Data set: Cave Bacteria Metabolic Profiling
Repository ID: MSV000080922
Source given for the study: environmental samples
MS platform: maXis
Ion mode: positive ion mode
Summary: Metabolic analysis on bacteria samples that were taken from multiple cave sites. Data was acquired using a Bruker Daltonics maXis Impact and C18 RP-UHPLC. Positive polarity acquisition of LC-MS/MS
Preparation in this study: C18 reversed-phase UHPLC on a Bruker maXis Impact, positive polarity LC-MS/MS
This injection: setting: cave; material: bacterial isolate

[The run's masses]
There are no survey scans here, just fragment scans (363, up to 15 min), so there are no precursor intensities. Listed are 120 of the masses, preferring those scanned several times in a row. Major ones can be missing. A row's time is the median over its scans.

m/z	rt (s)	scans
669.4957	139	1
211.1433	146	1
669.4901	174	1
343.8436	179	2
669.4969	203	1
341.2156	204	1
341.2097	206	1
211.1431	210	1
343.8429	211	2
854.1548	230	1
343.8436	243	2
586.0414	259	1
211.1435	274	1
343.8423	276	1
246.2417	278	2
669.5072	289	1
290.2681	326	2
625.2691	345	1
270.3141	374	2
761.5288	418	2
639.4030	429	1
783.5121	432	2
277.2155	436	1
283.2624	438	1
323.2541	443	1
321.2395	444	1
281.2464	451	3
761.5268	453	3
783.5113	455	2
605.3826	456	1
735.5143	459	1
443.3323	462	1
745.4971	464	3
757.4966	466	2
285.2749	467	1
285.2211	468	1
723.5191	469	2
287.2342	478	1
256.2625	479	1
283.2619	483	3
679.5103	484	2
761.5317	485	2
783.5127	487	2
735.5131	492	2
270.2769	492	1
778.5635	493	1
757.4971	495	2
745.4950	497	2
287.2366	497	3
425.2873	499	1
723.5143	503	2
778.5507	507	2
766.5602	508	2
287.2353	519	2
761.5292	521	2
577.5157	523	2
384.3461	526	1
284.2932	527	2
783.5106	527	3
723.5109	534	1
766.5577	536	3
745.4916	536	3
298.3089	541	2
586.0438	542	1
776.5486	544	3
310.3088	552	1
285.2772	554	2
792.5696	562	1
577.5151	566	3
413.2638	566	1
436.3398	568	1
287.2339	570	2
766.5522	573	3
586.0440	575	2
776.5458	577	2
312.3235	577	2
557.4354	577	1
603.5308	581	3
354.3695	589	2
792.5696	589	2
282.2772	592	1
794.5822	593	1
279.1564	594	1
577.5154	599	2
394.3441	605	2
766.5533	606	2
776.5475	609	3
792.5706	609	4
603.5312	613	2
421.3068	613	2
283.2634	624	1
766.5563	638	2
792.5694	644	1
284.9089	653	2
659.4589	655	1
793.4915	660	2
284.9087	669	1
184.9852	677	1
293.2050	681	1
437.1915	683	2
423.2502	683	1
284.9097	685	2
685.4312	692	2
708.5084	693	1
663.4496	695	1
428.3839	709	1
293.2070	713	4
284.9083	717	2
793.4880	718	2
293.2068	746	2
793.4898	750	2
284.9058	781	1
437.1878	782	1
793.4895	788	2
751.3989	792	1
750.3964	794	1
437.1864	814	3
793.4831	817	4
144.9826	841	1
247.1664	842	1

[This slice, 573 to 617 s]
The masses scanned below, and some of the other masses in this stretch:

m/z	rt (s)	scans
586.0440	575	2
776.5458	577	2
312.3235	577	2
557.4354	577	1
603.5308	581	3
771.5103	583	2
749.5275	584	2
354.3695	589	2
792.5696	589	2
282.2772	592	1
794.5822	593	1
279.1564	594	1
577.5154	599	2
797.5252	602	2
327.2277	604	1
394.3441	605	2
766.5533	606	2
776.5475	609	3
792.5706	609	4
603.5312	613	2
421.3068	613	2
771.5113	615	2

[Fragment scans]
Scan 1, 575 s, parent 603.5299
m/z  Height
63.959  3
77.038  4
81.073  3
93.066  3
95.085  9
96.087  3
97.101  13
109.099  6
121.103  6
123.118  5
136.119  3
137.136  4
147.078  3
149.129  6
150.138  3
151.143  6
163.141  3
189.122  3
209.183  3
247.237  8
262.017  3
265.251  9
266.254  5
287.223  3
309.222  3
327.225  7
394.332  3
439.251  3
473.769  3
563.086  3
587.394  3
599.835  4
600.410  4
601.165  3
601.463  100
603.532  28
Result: Tentative composition C39H71O4+. This scan alone may not settle the call.

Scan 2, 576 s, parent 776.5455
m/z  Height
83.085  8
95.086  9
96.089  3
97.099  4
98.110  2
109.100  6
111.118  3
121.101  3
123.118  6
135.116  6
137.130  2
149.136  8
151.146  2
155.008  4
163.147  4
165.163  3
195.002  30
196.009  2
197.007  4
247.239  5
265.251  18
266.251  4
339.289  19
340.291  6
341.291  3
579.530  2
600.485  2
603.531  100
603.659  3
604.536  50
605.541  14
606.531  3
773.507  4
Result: Tentative composition C42H80O10P+.

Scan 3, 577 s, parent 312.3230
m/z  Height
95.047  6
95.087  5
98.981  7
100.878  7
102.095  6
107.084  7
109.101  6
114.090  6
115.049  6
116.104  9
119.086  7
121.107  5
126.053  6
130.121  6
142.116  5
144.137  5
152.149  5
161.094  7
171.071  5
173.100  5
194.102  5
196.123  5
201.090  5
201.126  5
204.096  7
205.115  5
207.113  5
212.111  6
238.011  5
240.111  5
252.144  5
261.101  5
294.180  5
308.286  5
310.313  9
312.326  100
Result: Tentative composition C20H42NO+. This scan alone may not settle the call.

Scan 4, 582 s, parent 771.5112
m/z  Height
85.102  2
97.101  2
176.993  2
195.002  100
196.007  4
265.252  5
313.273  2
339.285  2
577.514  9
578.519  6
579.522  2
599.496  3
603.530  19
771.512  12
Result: C40H77NaO10P+; most likely C40H77O10P as [M+Na]+. No structure assigned.
Assigned peaks:
- 195.002 = C3H9NaO6P+
- 771.512 = C40H77NaO10P+ (precursor)

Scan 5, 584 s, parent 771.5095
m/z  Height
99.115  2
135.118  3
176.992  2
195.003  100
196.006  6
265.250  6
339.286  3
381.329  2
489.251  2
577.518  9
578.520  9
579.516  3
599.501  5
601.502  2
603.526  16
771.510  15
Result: C40H77NaO10P+; most likely C40H77O10P as [M+Na]+. No structure assigned.
Assigned peaks:
- 195.003 = C3H9NaO6P+
- 771.510 = C40H77NaO10P+ (precursor)

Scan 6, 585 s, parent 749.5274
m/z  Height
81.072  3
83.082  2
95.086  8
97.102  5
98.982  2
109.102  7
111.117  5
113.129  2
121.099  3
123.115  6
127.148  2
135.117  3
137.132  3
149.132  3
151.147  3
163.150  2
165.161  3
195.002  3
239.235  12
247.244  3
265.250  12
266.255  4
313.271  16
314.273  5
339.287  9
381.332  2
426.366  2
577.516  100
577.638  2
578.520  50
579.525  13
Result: Tentative composition C40H78O10P+.
Assigned peaks:
- 95.086 = C7H11+
- 97.102 = C7H13+
- 109.102 = C8H13+
- 111.117 = C8H15+
- 239.235 = C16H31O+
- 265.250 = C18H33O+
- 313.271 = C19H37O3+
- 339.287 = C21H39O3+

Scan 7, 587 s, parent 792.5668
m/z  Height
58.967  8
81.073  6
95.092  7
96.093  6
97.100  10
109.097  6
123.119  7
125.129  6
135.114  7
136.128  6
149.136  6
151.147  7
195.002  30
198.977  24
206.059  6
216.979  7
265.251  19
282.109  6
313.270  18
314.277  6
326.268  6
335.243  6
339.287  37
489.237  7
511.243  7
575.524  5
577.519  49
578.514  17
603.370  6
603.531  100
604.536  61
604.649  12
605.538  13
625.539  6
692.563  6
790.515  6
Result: C42H83NO10P+; most likely C42H79O10P as [M+NH4]+. No structure assigned.
Assigned peaks:
- 97.100 = C7H13+
- 151.147 = C11H19+
- 198.977 = C7H4O5P+
- 265.251 = C18H33O+
- 282.109 = C10H21NO6P+
- 326.268 = C19H36NO3+
- 335.243 = C17H35O6+
- 339.287 = C21H39O3+
- 577.519 = C37H69O4+
- 578.514 = C36H68NO4+

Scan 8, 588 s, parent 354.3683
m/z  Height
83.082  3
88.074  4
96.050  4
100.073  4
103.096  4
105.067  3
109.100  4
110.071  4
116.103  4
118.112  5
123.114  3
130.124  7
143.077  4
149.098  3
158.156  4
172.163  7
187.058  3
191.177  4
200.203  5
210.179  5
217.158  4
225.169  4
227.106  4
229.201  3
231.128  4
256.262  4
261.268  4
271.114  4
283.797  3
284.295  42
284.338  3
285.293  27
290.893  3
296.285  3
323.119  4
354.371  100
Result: Low-mass fragments fit 103.096 C3H11N4+, 88.074 C4H10NO+.

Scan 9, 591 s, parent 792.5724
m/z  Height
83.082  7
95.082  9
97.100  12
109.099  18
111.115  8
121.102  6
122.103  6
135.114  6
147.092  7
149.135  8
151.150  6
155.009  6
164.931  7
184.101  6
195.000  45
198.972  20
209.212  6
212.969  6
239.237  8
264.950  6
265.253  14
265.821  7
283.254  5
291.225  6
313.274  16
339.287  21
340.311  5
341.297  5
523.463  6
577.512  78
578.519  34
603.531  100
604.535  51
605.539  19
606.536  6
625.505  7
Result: [M+NH4]+ of PG 36:2, C42H79O10P (rule-based lipid annotation).
Assigned peaks:
- 97.100 = C7H13+
- 121.102 = C9H13+
- 155.009 = C3H8O5P+
- 239.237 = C16H31O+
- 265.253 = C18H33O+
- 313.274 = C19H37O3+
- 339.287 = C21H39O3+

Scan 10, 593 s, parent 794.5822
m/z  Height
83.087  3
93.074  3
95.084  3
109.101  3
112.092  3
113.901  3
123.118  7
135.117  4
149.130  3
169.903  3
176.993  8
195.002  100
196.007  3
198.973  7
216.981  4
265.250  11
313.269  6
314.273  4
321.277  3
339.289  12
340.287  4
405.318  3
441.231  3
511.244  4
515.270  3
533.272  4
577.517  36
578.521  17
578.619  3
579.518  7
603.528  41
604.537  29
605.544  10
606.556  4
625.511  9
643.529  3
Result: Tentative composition C42H83NO10P+. The selected precursor is its M+2 isotope peak.

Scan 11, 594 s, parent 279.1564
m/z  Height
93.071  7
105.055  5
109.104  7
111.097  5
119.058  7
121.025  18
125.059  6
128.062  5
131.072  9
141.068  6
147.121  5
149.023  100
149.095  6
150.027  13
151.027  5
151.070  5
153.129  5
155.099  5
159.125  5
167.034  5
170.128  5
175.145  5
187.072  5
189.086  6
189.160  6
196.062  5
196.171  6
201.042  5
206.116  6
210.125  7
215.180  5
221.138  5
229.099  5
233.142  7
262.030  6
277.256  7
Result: C16H23O4+; most likely C16H22O4 as [M+H]+. No structure assigned. Likely class: Benzene and substituted derivatives.
Assigned peaks:
- 93.071 = C7H9+
- 105.055 = C4H9O3+
- 125.059 = C7H9O2+
- 131.072 = C6H11O3+
- 141.068 = C11H9+
- 149.023 = C8H5O3+
- 149.095 = C10H13O+
- 153.129 = C10H17O+
- 167.034 = C8H7O4+

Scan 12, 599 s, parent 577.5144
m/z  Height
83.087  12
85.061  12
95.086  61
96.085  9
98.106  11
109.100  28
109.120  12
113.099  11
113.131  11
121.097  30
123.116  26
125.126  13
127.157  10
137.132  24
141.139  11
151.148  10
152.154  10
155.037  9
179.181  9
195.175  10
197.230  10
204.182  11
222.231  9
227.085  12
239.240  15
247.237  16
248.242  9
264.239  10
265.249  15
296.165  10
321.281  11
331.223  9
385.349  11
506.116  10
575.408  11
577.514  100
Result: Tentative composition C37H69O4+. This scan alone may not settle the call.

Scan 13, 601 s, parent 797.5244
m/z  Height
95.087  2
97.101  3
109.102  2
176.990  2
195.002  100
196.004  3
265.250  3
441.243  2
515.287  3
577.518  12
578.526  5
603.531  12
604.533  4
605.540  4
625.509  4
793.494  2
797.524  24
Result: Tentative composition C42H79NaO10P+.
Assigned peaks:
- 195.002 = C3H9NaO6P+
- 797.524 = C42H79NaO10P+ (precursor)

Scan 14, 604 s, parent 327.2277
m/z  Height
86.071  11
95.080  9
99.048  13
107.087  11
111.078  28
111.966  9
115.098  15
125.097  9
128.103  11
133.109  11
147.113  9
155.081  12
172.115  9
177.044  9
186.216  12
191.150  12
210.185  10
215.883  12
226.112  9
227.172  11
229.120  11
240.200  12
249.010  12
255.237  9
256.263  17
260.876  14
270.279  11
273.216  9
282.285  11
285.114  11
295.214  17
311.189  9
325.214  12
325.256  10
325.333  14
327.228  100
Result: Tentative composition C20H32NaO2+. This ion alone may not settle the call. Some main peaks are unassigned, so the spectrum may be mixed.

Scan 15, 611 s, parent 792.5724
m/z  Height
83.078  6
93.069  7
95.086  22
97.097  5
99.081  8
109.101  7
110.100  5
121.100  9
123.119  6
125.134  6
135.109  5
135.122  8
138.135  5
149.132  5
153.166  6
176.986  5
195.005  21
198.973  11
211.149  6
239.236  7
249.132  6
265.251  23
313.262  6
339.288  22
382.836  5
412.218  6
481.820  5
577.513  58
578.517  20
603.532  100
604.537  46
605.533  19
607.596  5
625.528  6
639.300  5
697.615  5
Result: phosphatidylglycerol (or its isomer BMP); PG 36:2; C42H79O10P; [M+NH4]+. Only the total of carbons and double bonds is known.
Assigned peaks:
- 93.069 = C7H9+
- 95.086 = C7H11+
- 99.081 = C6H11O+
- 109.101 = C8H13+
- 121.100 = C9H13+
- 125.134 = C9H17+
- 149.132 = C11H17+
- 195.005 = C5H8O6P+
- 211.149 = C16H19+
- 239.236 = C16H31O+
- 249.132 = C11H21O6+
- 265.251 = C18H33O+
- 339.288 = C21H39O3+

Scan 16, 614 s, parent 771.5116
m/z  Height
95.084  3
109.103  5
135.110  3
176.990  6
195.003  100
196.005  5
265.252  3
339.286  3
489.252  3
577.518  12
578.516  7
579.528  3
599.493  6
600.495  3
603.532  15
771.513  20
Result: C40H77NaO10P+; most likely C40H77O10P as [M+Na]+. No structure assigned.
Assigned peaks:
- 109.103 = C8H13+
- 195.003 = C3H9NaO6P+
- 771.513 = C40H77NaO10P+ (precursor)

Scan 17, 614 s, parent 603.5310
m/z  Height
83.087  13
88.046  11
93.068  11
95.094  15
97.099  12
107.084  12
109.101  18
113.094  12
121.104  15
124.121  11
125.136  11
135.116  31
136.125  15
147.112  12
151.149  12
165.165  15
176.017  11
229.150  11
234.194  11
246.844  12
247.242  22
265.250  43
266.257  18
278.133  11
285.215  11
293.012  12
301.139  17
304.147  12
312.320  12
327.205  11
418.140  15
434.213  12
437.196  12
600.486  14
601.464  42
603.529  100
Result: Tentative composition C39H71O4+.

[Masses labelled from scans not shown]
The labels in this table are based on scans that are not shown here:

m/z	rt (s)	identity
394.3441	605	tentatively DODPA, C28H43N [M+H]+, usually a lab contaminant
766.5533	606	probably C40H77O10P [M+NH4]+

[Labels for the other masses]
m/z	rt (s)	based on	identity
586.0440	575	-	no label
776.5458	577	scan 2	perhaps an isotope peak of C42H80O10P+
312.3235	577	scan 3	tentatively C20H42NO+
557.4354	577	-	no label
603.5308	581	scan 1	tentatively C39H71O4+
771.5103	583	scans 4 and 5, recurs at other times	probably C40H77O10P [M+Na]+ (perhaps background, or a peak's tail)
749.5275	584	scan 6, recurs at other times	tentatively C40H78O10P+ (perhaps background, or a peak's tail)
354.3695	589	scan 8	no label
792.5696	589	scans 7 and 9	PG 36:2 or its isomer BMP, C42H79O10P [M+NH4]+
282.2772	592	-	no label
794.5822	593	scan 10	perhaps an isotope peak of C42H83NO10P+
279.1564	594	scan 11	probably C16H22O4 [M+H]+
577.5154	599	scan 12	tentatively C37H69O4+
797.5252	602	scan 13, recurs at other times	tentatively C42H79NaO10P+ (perhaps background, or a peak's tail)
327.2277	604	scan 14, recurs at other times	tentatively C20H32NaO2+ (the spectrum may be mixed) (perhaps background, or a peak's tail)
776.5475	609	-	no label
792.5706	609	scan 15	PG 36:2 or its isomer BMP, C42H79O10P [M+NH4]+
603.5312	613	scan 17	tentatively C39H71O4+
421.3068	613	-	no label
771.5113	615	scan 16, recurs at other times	probably C40H77O10P [M+Na]+ (perhaps background, or a peak's tail)